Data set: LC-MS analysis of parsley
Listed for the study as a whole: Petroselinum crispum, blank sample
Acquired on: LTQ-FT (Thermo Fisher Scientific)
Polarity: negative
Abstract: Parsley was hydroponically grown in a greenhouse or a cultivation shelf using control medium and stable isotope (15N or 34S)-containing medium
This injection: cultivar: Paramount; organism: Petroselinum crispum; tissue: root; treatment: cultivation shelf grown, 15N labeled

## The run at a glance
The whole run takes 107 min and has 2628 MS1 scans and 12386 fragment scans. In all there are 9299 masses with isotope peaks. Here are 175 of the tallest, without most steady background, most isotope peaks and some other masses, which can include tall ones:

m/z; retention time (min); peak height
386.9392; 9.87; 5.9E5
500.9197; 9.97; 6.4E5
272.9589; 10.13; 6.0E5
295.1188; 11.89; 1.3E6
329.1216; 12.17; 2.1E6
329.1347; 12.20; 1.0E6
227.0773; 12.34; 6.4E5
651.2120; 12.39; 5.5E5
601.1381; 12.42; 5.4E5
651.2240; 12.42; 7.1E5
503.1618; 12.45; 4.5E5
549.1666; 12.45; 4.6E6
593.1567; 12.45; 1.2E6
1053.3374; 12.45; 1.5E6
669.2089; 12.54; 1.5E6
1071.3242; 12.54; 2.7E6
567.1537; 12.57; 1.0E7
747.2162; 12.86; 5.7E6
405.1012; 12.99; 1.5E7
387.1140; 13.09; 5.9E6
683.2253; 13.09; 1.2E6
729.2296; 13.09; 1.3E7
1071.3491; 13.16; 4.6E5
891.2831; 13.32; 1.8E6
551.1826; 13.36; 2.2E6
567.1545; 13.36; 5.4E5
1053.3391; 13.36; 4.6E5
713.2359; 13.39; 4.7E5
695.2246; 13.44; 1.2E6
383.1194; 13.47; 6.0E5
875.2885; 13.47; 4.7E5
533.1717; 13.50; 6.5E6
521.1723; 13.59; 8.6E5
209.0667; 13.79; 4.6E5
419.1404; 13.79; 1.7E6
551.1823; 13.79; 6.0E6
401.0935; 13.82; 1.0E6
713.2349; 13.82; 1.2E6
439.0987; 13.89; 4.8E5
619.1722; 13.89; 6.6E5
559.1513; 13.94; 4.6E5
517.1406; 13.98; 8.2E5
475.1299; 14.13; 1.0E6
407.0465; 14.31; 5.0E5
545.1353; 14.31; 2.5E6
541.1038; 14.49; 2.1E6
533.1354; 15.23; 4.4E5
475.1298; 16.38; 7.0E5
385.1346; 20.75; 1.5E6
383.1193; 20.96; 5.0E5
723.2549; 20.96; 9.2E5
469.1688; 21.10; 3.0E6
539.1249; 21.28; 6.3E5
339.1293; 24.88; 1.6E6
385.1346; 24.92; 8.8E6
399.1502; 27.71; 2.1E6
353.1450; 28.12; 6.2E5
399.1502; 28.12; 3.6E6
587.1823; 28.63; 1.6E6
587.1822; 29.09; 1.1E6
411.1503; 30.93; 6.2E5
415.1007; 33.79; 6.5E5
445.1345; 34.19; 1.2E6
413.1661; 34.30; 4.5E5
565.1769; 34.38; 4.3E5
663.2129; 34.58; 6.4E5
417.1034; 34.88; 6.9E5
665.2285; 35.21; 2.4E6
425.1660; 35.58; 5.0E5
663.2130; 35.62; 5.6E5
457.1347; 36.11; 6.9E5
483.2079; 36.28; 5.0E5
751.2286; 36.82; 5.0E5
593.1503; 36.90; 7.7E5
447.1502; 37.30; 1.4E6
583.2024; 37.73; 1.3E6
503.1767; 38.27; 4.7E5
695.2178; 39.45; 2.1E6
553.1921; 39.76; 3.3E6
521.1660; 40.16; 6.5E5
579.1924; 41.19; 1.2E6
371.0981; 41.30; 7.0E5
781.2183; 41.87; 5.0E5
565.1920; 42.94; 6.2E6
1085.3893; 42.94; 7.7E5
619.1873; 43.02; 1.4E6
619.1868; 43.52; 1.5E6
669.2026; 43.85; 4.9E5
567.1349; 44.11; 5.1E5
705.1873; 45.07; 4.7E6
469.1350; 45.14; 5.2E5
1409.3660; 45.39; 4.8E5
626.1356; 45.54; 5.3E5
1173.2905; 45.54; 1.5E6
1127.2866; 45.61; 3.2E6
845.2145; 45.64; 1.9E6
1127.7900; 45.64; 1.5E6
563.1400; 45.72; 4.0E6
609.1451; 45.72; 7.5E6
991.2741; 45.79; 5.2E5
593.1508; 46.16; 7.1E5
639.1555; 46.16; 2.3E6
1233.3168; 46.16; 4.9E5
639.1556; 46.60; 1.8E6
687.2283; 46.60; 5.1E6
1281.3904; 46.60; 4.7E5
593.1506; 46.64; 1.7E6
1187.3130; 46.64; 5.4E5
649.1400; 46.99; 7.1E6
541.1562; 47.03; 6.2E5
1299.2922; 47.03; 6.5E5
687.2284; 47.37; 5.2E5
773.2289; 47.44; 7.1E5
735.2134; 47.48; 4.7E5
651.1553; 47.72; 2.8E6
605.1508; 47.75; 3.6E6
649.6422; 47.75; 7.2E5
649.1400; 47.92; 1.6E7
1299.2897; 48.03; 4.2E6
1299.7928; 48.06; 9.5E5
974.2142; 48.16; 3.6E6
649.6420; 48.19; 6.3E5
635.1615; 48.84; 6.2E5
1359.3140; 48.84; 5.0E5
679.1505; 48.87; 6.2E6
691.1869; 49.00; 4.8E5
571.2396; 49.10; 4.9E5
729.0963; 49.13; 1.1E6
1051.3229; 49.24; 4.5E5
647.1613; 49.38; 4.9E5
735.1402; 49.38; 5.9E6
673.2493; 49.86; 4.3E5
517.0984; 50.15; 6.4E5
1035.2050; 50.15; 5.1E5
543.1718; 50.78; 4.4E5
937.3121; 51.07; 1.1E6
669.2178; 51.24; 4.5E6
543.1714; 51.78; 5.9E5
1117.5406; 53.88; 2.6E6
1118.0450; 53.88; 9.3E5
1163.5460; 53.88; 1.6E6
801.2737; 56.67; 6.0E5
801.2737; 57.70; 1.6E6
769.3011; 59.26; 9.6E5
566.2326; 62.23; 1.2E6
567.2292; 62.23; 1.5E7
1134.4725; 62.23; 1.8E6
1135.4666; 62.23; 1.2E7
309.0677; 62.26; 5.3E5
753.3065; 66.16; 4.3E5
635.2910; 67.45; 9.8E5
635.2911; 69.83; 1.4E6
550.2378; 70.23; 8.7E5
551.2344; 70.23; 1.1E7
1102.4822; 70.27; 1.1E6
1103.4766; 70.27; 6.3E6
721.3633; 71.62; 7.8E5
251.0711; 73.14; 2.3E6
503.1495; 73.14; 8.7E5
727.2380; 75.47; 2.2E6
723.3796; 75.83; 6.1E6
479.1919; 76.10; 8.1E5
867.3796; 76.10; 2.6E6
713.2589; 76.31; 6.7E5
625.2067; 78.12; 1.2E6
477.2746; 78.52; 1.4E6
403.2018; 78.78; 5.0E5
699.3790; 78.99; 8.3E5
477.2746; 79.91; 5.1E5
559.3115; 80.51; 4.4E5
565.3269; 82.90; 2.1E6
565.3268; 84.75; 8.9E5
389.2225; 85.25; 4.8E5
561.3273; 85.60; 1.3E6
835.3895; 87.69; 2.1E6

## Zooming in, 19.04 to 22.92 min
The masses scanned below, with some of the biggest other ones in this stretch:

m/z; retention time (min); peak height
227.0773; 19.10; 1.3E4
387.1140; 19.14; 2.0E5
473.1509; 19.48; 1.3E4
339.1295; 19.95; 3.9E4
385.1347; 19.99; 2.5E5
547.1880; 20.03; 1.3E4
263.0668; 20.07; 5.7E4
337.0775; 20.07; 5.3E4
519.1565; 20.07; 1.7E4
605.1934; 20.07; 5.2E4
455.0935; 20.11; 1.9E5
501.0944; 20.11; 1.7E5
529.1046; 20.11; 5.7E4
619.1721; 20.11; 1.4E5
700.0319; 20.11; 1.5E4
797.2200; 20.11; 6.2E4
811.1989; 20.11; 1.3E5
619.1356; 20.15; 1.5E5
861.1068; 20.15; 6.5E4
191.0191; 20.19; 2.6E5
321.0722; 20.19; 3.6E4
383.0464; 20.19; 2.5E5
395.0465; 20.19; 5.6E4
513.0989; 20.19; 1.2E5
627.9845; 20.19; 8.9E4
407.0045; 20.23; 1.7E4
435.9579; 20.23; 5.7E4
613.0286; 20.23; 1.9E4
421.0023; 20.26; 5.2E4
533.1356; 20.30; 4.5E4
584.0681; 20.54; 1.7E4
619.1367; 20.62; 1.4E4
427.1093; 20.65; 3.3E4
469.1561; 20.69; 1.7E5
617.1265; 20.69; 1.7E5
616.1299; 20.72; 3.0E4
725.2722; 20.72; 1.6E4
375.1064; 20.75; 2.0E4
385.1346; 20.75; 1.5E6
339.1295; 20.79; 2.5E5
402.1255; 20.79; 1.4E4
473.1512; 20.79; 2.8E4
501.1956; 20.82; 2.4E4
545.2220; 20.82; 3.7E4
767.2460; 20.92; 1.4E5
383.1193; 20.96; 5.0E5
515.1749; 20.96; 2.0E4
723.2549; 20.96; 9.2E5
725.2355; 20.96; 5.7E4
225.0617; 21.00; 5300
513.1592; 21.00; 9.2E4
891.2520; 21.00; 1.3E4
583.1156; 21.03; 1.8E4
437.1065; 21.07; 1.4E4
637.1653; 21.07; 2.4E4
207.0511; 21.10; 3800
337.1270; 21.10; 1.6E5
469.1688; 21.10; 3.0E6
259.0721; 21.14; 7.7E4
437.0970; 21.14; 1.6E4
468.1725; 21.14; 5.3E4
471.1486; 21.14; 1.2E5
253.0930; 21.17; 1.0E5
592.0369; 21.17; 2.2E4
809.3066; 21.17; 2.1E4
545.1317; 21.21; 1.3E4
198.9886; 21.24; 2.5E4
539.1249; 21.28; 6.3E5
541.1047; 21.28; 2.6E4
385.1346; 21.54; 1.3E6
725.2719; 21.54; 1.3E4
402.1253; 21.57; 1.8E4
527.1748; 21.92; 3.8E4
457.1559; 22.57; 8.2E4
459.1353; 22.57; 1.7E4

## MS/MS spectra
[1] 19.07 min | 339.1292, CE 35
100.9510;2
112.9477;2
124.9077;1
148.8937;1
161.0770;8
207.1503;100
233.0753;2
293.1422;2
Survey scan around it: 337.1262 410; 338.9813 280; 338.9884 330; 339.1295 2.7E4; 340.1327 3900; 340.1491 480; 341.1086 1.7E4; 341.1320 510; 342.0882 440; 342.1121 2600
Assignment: Ion formula probably C13H23O10-. A better scan would help confirm this. Much of the strong signal is not assigned to this ion.

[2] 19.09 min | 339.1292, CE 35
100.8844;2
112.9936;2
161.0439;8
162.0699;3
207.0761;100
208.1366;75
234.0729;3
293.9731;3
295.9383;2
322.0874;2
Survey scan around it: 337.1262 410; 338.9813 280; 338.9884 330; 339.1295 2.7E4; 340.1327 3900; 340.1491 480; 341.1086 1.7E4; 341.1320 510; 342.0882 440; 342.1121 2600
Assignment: Ion formula probably C13H23O10-. A better scan would help confirm this. Much of the strong signal is not assigned to this ion.

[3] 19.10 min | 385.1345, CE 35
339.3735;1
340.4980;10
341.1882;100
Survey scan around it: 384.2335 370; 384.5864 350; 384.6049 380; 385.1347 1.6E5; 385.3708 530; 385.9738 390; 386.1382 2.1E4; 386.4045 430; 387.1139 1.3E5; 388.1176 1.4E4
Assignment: Ion formula probably C14H25O12-. Another ion of the same compound would help confirm this. Much of the strong signal is not assigned to this ion.

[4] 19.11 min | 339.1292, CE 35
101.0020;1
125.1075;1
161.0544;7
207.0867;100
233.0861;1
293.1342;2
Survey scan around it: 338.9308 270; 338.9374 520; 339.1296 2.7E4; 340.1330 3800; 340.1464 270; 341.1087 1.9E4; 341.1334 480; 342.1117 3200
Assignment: Ion formula probably C13H23O10-. Estimated probability 0.77.
Peak assignments:
207.0867 = C8H15O6-

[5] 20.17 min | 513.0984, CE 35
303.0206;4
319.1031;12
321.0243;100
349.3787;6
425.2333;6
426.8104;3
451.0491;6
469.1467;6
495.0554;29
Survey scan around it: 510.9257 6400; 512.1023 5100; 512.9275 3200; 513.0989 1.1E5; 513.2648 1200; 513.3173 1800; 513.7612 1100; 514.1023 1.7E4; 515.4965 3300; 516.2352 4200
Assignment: Ranked ion formulas (unconfirmed): C13H26N2O17P-, score 0.24. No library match.

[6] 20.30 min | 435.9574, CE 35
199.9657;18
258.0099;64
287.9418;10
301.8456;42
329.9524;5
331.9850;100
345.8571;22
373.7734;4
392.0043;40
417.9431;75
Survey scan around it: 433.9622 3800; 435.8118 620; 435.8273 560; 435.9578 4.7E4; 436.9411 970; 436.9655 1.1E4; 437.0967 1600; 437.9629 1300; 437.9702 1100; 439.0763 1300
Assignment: Reads as inorganic or metal-containing ion. Estimated probability 0.65.

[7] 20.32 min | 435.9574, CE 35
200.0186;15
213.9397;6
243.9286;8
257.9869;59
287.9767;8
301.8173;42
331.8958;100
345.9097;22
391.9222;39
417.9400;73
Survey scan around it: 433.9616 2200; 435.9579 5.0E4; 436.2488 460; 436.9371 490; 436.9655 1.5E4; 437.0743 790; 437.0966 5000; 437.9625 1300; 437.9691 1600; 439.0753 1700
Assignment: Reads as inorganic or metal-containing ion. Estimated probability 0.65.

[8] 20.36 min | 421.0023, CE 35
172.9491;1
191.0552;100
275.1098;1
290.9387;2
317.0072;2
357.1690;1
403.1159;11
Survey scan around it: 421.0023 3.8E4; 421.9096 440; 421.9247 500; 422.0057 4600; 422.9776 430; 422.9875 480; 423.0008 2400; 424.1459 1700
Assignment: Ranked ion formulas (unconfirmed): C15H13BrF3N2O4-, score 0.88. Top candidate: [M-H]- of C15H14BrF3N2O4. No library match.

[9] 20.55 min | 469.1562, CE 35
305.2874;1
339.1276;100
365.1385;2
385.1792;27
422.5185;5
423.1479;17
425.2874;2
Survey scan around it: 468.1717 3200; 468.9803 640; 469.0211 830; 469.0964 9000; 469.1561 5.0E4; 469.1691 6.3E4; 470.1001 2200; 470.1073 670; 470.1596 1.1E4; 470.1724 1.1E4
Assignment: Ranked ion formulas (unconfirmed): C22H31O7P2-, score 0.22. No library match. The spectrum may be mixed.

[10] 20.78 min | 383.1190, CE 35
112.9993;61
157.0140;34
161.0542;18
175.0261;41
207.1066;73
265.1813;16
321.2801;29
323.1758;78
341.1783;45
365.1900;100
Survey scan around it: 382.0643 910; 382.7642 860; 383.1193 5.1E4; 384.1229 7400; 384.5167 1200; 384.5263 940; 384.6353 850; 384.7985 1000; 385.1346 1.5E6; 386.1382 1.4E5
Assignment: Ion formula probably C14H23O12-. Much of the strong signal is not assigned to this ion.

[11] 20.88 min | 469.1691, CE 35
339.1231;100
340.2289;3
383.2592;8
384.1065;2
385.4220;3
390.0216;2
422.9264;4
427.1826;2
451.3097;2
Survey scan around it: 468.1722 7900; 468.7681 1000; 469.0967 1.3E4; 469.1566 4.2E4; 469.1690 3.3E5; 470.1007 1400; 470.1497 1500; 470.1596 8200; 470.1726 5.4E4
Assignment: Ranked ion formulas (unconfirmed): C22H29O11-, score 0.33; C26H29O6S-, score 0.18. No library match.

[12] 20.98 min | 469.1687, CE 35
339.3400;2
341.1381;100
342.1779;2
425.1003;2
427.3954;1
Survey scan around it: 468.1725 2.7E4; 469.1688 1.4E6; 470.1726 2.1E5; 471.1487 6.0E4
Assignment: No confident formula. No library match.

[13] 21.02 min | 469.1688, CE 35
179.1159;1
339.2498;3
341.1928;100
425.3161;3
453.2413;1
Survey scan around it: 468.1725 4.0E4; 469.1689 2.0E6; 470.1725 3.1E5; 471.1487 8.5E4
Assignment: No confident formula. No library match.

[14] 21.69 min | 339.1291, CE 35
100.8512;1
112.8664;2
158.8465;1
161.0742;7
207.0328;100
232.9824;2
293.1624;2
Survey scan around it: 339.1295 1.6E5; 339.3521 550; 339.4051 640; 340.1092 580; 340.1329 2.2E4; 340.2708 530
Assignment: Ranked ion formulas (unconfirmed): C17H24ClN2OS-, score 0.09. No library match.

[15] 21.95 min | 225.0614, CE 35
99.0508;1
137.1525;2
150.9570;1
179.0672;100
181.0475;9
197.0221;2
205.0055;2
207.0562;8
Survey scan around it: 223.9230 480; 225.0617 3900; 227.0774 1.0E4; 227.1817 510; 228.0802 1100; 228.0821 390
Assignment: Ion formula probably C7H13O8-. Much of the strong signal is not assigned to this ion.

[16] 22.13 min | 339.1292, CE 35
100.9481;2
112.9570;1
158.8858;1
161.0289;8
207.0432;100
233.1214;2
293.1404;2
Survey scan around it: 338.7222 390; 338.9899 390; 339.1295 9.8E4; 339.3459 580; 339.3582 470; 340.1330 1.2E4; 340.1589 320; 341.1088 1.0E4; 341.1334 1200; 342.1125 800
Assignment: Ion formula probably C13H23O10-. A better scan would help confirm this. Much of the strong signal is not assigned to this ion.

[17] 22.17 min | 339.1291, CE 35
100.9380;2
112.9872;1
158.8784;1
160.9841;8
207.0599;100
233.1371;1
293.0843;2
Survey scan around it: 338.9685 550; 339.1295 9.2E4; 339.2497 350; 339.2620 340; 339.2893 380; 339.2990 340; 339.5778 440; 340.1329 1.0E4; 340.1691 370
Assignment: Ion formula probably C13H23O10-. A better scan would help confirm this. Much of the strong signal is not assigned to this ion.

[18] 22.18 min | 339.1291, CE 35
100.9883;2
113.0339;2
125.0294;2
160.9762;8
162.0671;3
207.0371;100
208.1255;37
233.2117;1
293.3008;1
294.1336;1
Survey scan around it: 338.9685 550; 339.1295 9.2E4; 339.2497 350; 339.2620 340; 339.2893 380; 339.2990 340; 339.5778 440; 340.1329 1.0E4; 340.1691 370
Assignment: Ion formula probably C13H23O10-. A better scan would help confirm this.

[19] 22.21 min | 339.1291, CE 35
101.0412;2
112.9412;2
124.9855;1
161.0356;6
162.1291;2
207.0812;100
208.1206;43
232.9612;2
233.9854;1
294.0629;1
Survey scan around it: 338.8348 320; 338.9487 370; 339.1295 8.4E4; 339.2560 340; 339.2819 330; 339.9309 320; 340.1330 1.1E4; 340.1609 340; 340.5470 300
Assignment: Ion formula probably C13H23O10-. A better scan would help confirm this. Much of the strong signal is not assigned to this ion.

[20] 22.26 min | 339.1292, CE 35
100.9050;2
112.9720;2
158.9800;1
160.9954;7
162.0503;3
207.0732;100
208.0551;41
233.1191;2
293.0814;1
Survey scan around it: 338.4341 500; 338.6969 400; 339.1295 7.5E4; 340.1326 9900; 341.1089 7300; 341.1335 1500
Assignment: Ion formula probably C13H23O10-. A better scan would help confirm this.

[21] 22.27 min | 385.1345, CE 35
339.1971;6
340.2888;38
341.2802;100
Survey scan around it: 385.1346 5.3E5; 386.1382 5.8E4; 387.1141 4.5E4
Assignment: Ion formula probably C14H25O12-. Another ion of the same compound would help confirm this. Much of the strong signal is not assigned to this ion.

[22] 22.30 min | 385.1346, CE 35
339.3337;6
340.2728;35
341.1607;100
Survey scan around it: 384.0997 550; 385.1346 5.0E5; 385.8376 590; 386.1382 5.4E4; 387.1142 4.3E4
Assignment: Ion formula probably C14H25O12-. Another ion of the same compound would help confirm this. Much of the strong signal is not assigned to this ion.

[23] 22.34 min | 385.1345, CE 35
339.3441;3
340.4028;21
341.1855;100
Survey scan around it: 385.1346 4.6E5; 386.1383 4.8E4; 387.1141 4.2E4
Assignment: Ion formula probably C14H25O12-. Another ion of the same compound would help confirm this. Much of the strong signal is not assigned to this ion.

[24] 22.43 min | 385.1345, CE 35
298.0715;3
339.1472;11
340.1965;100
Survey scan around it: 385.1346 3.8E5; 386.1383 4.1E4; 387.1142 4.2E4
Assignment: Ion formula probably C14H25O12-. Another ion of the same compound would help confirm this. Much of the strong signal is not assigned to this ion.

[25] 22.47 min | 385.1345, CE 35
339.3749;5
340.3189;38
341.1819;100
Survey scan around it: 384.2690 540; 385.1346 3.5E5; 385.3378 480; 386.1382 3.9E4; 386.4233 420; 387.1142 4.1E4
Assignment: Ion formula probably C14H25O12-. Another ion of the same compound would help confirm this. Much of the strong signal is not assigned to this ion.

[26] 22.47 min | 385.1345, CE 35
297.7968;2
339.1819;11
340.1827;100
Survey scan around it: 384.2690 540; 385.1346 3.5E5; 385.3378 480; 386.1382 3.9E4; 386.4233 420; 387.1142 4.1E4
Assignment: Ion formula probably C14H25O12-. Another ion of the same compound would help confirm this. Much of the strong signal is not assigned to this ion.

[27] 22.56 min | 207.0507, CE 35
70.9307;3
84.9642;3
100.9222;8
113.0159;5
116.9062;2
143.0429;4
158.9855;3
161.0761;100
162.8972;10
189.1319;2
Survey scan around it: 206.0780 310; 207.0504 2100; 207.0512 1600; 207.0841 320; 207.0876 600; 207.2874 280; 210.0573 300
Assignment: Ion formula C7H11O7-; adduct and structure open. A better scan would help confirm this. Much of the strong signal is not assigned to this ion. The spectrum may be mixed.

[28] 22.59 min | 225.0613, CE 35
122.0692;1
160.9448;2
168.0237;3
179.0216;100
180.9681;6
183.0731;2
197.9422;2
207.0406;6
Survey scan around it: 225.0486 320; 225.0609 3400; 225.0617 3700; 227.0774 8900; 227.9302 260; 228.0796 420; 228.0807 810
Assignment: Ion formula C7H13O8-; adduct and structure open. A better scan would help confirm this. Much of the strong signal is not assigned to this ion. The spectrum may be mixed.

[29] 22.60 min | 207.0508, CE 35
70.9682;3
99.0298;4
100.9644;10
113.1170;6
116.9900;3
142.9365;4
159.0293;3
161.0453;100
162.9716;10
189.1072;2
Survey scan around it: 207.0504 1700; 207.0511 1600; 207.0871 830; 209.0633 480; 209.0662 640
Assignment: Ion formula C7H11O7-; adduct and structure open. Estimated probability 1.00.
Peak assignments:
161.0453 = C6H9O5-

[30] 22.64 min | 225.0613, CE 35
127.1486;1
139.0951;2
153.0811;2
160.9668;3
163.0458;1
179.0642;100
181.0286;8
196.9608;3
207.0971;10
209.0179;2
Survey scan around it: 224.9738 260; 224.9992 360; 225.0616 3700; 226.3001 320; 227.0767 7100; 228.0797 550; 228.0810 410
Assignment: Ion formula probably C7H13O8-. A better scan would help confirm this. Much of the strong signal is not assigned to this ion.

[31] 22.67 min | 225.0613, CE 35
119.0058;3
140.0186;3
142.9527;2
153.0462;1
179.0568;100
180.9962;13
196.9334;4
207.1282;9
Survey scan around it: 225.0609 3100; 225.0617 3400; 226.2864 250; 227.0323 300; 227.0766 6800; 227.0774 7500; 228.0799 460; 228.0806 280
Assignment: Ion formula C7H13O8-; adduct and structure open. Estimated probability 0.98.
Peak assignments:
179.0568 = C6H11O6-

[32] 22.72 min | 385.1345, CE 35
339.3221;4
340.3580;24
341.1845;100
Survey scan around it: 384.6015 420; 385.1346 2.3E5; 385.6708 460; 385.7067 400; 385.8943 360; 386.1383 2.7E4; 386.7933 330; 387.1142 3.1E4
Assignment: Ion formula probably C14H25O12-. Another ion of the same compound would help confirm this. Much of the strong signal is not assigned to this ion.

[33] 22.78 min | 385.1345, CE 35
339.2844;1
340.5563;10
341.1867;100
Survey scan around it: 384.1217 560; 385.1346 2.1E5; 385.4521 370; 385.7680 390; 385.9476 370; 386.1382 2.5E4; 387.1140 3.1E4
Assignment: Ion formula probably C14H25O12-. Another ion of the same compound would help confirm this. Much of the strong signal is not assigned to this ion.

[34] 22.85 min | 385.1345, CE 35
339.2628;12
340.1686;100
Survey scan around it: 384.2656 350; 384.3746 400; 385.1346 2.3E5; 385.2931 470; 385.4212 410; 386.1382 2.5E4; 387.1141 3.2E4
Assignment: Ion formula probably C14H25O12-. Another ion of the same compound would help confirm this. Much of the strong signal is not assigned to this ion.

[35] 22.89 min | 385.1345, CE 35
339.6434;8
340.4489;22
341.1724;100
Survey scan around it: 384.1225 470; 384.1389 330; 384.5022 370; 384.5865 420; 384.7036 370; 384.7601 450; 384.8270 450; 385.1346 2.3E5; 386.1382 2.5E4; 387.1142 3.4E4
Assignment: Ion formula probably C14H25O12-. Another ion of the same compound would help confirm this. Much of the strong signal is not assigned to this ion.

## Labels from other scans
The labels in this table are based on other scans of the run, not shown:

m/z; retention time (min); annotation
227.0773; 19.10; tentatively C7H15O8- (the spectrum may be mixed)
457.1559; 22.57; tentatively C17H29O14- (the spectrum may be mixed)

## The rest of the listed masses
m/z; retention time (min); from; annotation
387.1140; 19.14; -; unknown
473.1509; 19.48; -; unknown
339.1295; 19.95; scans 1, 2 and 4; tentatively C13H23O10- (the spectrum may be mixed)
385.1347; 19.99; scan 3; tentatively C14H25O12- (the spectrum may be mixed)
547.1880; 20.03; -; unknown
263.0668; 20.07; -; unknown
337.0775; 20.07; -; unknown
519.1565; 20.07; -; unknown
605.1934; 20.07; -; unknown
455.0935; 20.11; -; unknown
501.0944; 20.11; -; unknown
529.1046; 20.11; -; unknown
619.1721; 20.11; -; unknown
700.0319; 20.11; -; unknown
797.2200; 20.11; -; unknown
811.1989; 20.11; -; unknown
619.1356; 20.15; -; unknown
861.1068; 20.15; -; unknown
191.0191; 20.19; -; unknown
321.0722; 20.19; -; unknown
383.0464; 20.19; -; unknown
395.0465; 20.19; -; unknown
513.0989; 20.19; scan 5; unknown
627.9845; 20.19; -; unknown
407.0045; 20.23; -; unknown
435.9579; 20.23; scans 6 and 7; probably an inorganic or metal-containing ion
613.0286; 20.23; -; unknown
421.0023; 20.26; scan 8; unknown
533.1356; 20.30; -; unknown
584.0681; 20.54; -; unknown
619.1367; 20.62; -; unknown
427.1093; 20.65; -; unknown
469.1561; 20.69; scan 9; unknown
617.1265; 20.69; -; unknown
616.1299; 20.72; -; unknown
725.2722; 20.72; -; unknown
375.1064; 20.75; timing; probably [M+Cl]- of the molecule that gives 339.1295 (tentatively C13H24O10)
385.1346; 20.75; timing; probably [M+HCOO]- of the molecule that gives 339.1295 (tentatively C13H24O10)
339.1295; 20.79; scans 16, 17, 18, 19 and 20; tentatively C13H23O10- (the spectrum may be mixed), which with 385.1346, 375.1064 and 402.1255 fits [M-H]- of C13H24O10
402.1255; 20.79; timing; probably [M+NO3]- of the molecule that gives 339.1295 (tentatively C13H24O10)
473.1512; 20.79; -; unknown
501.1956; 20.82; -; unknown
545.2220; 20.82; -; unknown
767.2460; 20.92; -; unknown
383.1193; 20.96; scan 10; tentatively C14H23O12- (the spectrum may be mixed)
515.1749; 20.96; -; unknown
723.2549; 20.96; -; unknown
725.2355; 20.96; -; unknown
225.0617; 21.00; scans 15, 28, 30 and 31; tentatively C7H13O8- (the spectrum may be mixed)
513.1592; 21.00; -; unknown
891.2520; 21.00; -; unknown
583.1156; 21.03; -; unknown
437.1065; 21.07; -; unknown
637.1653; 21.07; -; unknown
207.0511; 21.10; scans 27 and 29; probably C7H11O7- (the spectrum may be mixed)
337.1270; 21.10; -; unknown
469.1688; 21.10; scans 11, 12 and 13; unknown
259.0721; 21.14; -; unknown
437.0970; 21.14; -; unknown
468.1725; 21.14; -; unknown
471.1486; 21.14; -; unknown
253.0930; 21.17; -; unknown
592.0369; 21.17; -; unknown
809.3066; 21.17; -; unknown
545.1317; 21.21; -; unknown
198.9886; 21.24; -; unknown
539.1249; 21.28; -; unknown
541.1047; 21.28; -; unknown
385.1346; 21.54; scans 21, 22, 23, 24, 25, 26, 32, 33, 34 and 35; tentatively C14H25O12- (the spectrum may be mixed)
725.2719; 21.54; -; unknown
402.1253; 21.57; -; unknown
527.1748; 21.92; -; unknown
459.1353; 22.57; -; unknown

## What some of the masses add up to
- At 20.79 min, 4 masses probably come from one molecule, C13H24O10: 339.1295 [M-H]-, 385.1346 [M+HCOO]-, 375.1064 [M+Cl]- and 402.1255 [M+NO3]-.